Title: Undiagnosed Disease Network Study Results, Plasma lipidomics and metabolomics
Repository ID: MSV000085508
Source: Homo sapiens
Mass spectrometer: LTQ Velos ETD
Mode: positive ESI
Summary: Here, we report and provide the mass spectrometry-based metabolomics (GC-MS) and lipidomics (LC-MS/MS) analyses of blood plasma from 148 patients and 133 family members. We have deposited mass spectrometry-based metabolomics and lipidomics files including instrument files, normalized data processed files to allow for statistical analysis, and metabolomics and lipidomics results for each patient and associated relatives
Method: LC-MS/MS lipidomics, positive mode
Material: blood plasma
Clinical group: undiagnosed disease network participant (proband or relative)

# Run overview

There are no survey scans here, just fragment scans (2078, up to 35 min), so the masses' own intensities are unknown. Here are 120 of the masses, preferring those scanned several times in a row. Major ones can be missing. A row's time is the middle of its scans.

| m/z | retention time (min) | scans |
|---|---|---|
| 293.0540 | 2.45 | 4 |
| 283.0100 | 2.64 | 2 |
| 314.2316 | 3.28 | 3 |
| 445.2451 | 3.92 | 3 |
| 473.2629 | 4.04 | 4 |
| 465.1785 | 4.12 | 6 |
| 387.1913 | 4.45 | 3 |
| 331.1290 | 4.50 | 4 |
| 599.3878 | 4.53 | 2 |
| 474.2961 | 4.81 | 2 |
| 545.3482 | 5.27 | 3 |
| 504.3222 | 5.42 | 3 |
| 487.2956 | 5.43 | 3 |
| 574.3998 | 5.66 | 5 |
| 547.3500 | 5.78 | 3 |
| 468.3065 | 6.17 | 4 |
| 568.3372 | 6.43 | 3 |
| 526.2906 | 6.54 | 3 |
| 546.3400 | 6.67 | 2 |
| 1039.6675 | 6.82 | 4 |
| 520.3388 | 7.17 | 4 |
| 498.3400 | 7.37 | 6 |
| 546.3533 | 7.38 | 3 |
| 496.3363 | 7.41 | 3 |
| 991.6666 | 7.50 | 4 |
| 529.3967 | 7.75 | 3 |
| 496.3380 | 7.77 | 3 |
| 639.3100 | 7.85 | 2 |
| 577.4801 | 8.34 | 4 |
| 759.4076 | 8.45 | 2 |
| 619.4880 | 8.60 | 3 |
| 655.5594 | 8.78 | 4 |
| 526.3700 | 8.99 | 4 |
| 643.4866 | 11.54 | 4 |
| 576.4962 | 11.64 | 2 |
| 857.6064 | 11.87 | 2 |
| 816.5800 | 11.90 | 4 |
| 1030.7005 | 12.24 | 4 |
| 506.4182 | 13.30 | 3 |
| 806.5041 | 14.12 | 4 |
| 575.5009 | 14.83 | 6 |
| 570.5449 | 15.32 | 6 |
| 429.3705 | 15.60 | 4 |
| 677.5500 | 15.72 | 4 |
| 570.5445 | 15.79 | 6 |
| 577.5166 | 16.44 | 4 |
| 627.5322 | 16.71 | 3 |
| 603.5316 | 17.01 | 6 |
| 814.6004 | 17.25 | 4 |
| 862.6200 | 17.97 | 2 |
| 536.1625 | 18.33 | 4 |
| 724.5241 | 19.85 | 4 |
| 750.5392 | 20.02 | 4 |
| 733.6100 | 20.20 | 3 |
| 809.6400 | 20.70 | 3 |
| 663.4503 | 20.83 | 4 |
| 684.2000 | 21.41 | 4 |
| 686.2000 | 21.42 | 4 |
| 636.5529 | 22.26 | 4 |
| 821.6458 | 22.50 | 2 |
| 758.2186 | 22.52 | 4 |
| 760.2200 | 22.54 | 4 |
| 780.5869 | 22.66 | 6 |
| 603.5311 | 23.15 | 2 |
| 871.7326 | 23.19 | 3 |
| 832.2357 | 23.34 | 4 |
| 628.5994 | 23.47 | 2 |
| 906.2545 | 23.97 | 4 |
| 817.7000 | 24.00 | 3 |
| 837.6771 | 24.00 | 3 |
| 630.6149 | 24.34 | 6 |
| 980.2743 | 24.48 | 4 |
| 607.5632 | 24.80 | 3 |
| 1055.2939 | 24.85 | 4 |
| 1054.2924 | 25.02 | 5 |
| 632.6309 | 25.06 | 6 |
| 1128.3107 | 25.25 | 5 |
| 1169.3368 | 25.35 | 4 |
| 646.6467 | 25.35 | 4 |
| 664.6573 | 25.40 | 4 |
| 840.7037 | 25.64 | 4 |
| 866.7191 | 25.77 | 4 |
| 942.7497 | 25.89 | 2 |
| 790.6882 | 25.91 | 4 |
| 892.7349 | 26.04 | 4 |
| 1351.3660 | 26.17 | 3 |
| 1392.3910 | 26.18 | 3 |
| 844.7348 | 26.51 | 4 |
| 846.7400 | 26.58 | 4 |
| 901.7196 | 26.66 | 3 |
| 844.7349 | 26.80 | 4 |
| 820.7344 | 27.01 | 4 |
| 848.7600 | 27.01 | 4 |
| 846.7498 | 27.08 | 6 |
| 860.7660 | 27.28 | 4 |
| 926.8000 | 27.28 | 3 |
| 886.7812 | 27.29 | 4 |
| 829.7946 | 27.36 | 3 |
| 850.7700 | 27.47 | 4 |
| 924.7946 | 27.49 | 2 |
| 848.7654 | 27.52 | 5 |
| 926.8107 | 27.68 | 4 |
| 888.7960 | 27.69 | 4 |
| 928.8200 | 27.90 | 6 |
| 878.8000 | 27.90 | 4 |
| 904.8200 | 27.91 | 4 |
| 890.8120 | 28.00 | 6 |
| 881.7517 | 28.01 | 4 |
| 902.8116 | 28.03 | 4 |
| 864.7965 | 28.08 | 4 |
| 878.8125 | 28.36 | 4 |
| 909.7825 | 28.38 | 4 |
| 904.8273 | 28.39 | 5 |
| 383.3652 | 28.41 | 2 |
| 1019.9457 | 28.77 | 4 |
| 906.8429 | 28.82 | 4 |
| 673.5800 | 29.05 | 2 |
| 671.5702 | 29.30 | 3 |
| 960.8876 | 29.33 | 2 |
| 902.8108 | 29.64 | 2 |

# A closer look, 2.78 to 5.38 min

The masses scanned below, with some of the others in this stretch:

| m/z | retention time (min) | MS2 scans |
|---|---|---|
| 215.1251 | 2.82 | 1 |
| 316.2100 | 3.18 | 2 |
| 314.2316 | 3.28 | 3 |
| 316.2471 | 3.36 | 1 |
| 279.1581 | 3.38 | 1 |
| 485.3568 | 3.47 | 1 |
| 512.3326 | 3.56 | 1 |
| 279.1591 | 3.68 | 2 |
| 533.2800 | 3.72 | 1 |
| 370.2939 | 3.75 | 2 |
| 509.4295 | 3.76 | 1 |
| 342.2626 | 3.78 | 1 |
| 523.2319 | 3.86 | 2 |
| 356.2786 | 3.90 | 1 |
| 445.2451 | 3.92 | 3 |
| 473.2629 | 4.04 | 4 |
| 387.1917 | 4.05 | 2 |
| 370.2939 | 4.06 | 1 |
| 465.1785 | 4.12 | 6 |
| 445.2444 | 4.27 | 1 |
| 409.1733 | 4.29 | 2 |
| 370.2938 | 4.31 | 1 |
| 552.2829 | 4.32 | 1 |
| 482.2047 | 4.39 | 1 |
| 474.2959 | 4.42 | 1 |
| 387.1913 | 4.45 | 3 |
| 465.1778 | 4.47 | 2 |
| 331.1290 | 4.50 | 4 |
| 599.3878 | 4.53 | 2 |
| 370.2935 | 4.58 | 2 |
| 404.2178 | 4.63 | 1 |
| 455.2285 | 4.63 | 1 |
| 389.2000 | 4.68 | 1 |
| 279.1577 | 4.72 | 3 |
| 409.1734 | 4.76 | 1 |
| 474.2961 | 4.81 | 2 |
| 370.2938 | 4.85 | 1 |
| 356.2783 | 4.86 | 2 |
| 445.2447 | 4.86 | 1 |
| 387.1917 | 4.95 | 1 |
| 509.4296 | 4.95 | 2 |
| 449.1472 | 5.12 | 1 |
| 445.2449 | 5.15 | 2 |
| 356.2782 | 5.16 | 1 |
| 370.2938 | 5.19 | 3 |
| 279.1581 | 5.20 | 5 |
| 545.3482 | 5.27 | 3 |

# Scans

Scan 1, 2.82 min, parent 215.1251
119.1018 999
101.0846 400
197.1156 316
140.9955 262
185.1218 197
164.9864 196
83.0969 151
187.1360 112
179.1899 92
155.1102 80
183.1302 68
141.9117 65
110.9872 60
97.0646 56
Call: Mass differences fit H2O to 197.1156.

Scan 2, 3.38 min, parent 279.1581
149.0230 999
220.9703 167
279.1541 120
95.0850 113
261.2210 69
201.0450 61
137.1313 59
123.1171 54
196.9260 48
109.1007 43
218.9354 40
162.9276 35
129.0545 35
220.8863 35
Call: C16H23O4+; most likely C16H22O4 as [M+H]+. No structure assigned. (p = 0.92). Likely class: Benzene and substituted derivatives.
Fragment ions: 95.0850: C7H11+ | 109.1007: C8H13+ | 123.1171: C9H15+ | 137.1313: C10H17+ | 149.0230: C8H5O3+

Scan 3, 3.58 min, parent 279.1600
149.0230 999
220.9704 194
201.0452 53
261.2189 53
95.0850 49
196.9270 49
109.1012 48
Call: Candidate ion formulas, none certain: C13H27O4S+, score 0.18.

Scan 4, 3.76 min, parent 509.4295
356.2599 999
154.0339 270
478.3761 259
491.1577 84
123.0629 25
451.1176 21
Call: Best ion formula, uncertain: C30H57N2O4+. This scan alone may not settle the call.

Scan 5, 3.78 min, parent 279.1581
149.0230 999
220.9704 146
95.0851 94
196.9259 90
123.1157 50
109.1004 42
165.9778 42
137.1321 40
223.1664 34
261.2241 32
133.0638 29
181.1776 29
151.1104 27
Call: C16H23O4+; most likely C16H22O4 as [M+H]+. No structure assigned. (p = 0.93).
Fragment ions: 95.0851: C7H11+ | 109.1004: C8H13+ | 123.1157: C9H15+ | 137.1321: C10H17+ | 149.0230: C8H5O3+

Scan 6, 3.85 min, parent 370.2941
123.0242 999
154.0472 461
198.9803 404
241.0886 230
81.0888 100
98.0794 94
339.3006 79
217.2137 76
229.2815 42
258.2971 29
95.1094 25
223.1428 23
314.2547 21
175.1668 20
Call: Best ion formula, uncertain: C21H40NO4+. This scan alone may not settle the call.

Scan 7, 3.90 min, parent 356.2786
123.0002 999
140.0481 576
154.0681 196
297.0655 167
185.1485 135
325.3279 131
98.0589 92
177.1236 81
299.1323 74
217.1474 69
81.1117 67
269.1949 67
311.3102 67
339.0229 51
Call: Best ion formula, uncertain: C20H38NO4+. This scan alone may not settle the call. Much of the strong signal is not assigned to this ion.

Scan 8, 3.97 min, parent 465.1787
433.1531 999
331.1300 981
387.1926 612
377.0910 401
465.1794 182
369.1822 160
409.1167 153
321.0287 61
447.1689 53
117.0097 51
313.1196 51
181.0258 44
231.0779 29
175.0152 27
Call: Candidate ion formulas, none certain: C20H35O8P2+, score 0.31. Mass differences fit CH4O to 433.1531, C4H8 to 409.1167.

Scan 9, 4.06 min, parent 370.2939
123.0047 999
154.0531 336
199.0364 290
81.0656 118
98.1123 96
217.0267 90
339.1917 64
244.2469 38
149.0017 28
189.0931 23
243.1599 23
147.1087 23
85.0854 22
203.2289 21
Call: Best ion formula, uncertain: C21H40NO4+. This scan alone may not settle the call. Much of the strong signal is not assigned to this ion.

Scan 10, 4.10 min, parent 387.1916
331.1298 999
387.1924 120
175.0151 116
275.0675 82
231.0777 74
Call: Candidate ion formulas, none certain: C19H32O6P+, score 0.25. Mass differences fit C4H8 to 331.1298.

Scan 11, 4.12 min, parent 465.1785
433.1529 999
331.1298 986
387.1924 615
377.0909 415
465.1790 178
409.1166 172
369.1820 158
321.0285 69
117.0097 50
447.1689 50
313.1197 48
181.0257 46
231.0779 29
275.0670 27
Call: Candidate ion formulas, none certain: C20H35O8P2+, score 0.37. Mass differences fit CH4O to 433.1529, C4H8 to 409.1166.

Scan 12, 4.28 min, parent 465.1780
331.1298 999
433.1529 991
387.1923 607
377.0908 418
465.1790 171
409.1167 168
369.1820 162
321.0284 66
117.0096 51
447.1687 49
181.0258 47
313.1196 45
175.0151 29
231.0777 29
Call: Candidate ion formulas, none certain: C20H35O8P2+, score 0.62. The first would be C20H34O8P2 as [M+H]+. Under C20H35O8P2+: peaks explained: 447.1687 C20H33O7P2+, 433.1529 C19H31O7P2+, 409.1167 C16H27O8P2+, 377.0908 C15H23O7P2+, 369.1820 C19H30O5P+, 321.0284 C11H15O7P2+, 313.1196 C15H22O5P+, 181.0258 C5H10O5P+. Mass differences fit CH4O to 433.1529, C4H8 to 409.1167.

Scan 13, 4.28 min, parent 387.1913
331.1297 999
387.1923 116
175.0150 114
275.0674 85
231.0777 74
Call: Candidate ion formulas, none certain: C19H32O6P+, score 0.50. Mass differences fit C4H8 to 331.1297.

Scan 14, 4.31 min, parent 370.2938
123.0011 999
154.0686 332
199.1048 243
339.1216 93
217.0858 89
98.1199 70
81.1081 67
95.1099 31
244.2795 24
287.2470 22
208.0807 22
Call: Best ion formula, uncertain: C21H40NO4+. This scan alone may not settle the call. Much of the strong signal is not assigned to this ion.

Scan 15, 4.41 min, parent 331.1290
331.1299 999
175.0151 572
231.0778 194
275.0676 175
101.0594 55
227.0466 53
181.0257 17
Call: Best ion formula, uncertain: C15H24O6P+. (p = 0.50).
Structure candidates for C15H23O6P [M+H]+, most likely first: CCCCOP(=O)(OCC1(CO)COC1)Oc1ccccc1 (in silico) 0.15 | something else 0.85
Fragment ions: 101.0594: C5H9O2+ | 175.0151: C6H8O4P+ | 227.0466: C10H12O4P+ | 231.0778: C10H16O4P+ | 275.0676: C11H16O6P+ (C4H8 lost) | 331.1299: precursor

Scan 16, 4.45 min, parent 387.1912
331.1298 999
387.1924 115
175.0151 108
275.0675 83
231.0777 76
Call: Candidate ion formulas, none certain: C19H32O6P+, score 0.57; C24H28NaO3+, score 0.09. The first would be C19H31O6P as [M+H]+. Under C19H32O6P+: assigned ions: 331.1298 C15H24O6P+, 275.0675 C11H16O6P+, 231.0777 C10H16O4P+, 175.0151 C6H8O4P+. Mass differences fit C4H8 to 331.1298.

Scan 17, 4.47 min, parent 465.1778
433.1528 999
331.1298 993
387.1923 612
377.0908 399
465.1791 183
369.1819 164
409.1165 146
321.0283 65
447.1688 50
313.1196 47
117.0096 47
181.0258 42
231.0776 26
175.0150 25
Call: Candidate ion formulas, none certain: C20H35O8P2+, score 0.65. The first would be C20H34O8P2 as [M+H]+. Under C20H35O8P2+: fragment formulas: 447.1688 C20H33O7P2+, 433.1528 C19H31O7P2+, 409.1165 C16H27O8P2+, 377.0908 C15H23O7P2+, 369.1819 C19H30O5P+, 321.0283 C11H15O7P2+, 313.1196 C15H22O5P+, 181.0258 C5H10O5P+. Mass differences fit CH4O to 433.1528, C4H8 to 409.1165.

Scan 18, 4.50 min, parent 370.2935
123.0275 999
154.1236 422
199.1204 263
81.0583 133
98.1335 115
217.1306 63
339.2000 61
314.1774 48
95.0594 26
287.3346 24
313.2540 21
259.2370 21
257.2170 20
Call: Best ion formula, uncertain: C21H40NO4+. This scan alone may not settle the call.

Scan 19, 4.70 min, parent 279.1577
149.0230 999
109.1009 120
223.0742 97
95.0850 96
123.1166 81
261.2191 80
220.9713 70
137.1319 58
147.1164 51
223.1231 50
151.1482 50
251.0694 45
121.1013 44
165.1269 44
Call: C16H23O4+; most likely C16H22O4 as [M+H]+. No structure assigned. (p = 0.91).
Fragment ions: 95.0850: C7H11+ | 109.1009: C8H13+ | 121.1013: C9H13+ | 123.1166: C9H15+ | 137.1319: C10H17+ | 147.1164: C11H15+ | 149.0230: C8H5O3+ | 151.1482: C11H19+ | 165.1269: C11H17O+

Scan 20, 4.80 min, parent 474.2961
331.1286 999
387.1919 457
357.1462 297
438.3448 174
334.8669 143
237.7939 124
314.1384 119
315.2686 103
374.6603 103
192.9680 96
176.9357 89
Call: Candidate ion formulas, none certain: C24H45NO6P+, score 0.13.

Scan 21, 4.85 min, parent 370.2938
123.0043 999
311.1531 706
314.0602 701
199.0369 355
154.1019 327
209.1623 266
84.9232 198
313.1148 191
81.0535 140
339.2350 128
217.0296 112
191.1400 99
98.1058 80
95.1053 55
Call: Composition C21H40NO4+; not identified further. This scan alone may not settle the call. Much of the strong signal is not assigned to this ion.

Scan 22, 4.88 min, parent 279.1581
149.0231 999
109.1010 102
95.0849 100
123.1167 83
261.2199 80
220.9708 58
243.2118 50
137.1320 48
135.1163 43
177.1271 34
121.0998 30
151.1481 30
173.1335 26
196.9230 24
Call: C16H23O4+; most likely C16H22O4 as [M+H]+. No structure assigned. (p = 0.95).
Fragment ions: 95.0849: C7H11+ | 109.1010: C8H13+ | 123.1167: C9H15+ | 135.1163: C10H15+ | 137.1320: C10H17+ | 149.0231: C8H5O3+

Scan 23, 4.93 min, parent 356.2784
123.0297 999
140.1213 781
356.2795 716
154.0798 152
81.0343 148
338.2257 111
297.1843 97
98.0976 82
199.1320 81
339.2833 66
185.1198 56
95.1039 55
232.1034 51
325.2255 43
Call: Best ion formula, uncertain: C20H38NO4+. This scan alone may not settle the call. Much of the strong signal is not assigned to this ion.

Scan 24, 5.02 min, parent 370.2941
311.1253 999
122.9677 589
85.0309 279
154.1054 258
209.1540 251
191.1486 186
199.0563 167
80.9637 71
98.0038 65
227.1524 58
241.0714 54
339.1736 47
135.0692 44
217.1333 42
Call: Best ion formula, uncertain: C21H40NO4+. This scan alone may not settle the call. Much of the strong signal is not assigned to this ion.

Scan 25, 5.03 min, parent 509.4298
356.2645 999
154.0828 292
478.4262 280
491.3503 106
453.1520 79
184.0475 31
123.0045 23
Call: Candidate ion formulas, none certain: C30H57N2O4+, score 0.09.

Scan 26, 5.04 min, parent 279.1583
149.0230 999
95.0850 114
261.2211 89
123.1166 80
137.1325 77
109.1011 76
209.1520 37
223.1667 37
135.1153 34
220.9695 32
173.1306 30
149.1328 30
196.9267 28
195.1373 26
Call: C16H23O4+; most likely C16H22O4 as [M+H]+. No structure assigned. (p = 0.95).
Fragment ions: 95.0850: C7H11+ | 109.1011: C8H13+ | 123.1166: C9H15+ | 137.1325: C10H17+ | 149.0230: C8H5O3+

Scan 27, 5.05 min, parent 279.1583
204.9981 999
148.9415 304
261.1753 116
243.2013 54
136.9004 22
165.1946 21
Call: Composition C16H23O4+; not identified further. This scan alone may not settle the call. Much of the strong signal is not assigned to this ion.

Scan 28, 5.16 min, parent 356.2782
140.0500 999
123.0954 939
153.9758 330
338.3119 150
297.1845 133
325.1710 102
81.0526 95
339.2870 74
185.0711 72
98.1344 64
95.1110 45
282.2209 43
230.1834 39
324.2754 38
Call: Best ion formula, uncertain: C20H38NO4+. This scan alone may not settle the call.

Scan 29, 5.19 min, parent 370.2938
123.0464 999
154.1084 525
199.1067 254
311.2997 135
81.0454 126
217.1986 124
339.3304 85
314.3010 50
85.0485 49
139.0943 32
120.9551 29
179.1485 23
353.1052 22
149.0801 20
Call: Best ion formula, uncertain: C21H40NO4+. This scan alone may not settle the call. Much of the strong signal is not assigned to this ion.

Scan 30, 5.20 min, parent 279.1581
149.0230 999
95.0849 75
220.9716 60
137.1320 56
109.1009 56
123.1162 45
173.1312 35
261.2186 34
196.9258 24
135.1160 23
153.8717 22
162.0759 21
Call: Tentatively Dibutyl phthalate, CCCCOC(=O)c1ccccc1C(=O)OCCCC or a related isomer (C16H22O4, [M+H]+). (p = 0.51).
Fragment ions: 95.0849: C7H11+ | 109.1009: C8H13+ | 123.1162: C9H15+ | 137.1320: C10H17+ | 149.0230: C8H5O3+

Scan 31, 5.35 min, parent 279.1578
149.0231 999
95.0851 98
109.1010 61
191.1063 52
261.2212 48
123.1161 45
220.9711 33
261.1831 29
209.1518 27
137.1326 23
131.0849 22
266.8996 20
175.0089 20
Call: Tentatively Dibutyl phthalate, CCCCOC(=O)c1ccccc1C(=O)OCCCC or a related isomer (C16H22O4, [M+H]+). (p = 0.50).
Fragment ions: 95.0851: C7H11+ | 109.1010: C8H13+ | 123.1161: C9H15+ | 149.0231: C8H5O3+ | 191.1063: C12H15O2+ (C4H8O2 lost)

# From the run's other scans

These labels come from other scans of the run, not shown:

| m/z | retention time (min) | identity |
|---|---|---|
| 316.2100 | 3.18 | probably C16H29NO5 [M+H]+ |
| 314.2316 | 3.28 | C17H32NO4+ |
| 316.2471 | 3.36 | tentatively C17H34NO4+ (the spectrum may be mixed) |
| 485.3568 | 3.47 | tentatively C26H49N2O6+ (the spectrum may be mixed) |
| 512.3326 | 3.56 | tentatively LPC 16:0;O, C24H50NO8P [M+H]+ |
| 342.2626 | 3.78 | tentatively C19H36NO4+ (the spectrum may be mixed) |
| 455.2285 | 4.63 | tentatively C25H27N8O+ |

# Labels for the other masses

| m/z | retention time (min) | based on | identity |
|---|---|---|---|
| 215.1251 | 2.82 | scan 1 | unlabelled |
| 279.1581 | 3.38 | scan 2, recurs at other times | probably C16H22O4 [M+H]+ (perhaps background, or a peak's tail) |
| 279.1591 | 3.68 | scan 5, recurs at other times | probably C16H22O4 [M+H]+ (perhaps background, or a peak's tail) |
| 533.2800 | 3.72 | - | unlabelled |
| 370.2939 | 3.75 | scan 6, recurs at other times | tentatively C21H40NO4+ (perhaps background, or a peak's tail) |
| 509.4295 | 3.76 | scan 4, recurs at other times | tentatively C30H57N2O4+ (perhaps background, or a peak's tail) |
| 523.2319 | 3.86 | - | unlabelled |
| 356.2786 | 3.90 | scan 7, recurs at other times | tentatively C20H38NO4+ (the spectrum may be mixed) (perhaps background, or a peak's tail) |
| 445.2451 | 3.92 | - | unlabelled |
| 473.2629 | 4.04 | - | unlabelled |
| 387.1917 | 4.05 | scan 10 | unlabelled |
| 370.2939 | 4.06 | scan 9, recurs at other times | tentatively C21H40NO4+ (the spectrum may be mixed) (perhaps background, or a peak's tail) |
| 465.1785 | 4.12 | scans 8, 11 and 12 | unlabelled |
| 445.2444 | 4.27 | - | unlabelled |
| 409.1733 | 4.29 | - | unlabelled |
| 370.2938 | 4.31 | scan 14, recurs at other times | tentatively C21H40NO4+ (the spectrum may be mixed) (perhaps background, or a peak's tail) |
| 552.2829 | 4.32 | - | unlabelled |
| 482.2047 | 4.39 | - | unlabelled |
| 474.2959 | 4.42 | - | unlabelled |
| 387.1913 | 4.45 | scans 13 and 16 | unlabelled |
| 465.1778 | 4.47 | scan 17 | unlabelled |
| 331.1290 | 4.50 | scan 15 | tentatively C15H24O6P+ |
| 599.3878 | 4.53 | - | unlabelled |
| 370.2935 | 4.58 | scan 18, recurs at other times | tentatively C21H40NO4+ (perhaps background, or a peak's tail) |
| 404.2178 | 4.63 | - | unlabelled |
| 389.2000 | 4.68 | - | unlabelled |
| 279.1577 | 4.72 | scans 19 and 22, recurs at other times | probably C16H22O4 [M+H]+ (perhaps background, or a peak's tail) |
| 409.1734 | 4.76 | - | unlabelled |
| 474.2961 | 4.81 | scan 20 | unlabelled |
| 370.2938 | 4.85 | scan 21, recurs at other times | probably C21H40NO4+ (the spectrum may be mixed) (perhaps background, or a peak's tail) |
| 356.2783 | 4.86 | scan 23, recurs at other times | tentatively C20H38NO4+ (the spectrum may be mixed) (perhaps background, or a peak's tail) |
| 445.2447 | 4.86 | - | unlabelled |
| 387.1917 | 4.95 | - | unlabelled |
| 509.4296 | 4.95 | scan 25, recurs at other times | unlabelled (perhaps background, or a peak's tail) |
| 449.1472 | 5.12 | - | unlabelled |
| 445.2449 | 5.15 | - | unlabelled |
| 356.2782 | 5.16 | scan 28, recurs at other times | tentatively C20H38NO4+ (perhaps background, or a peak's tail) |
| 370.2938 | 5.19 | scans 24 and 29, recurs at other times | tentatively C21H40NO4+ (the spectrum may be mixed) (perhaps background, or a peak's tail) |
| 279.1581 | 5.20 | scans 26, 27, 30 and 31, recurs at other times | tentatively Dibutyl phthalate or an isomer, C16H22O4 [M+H]+, usually a lab contaminant (perhaps background, or a peak's tail) |
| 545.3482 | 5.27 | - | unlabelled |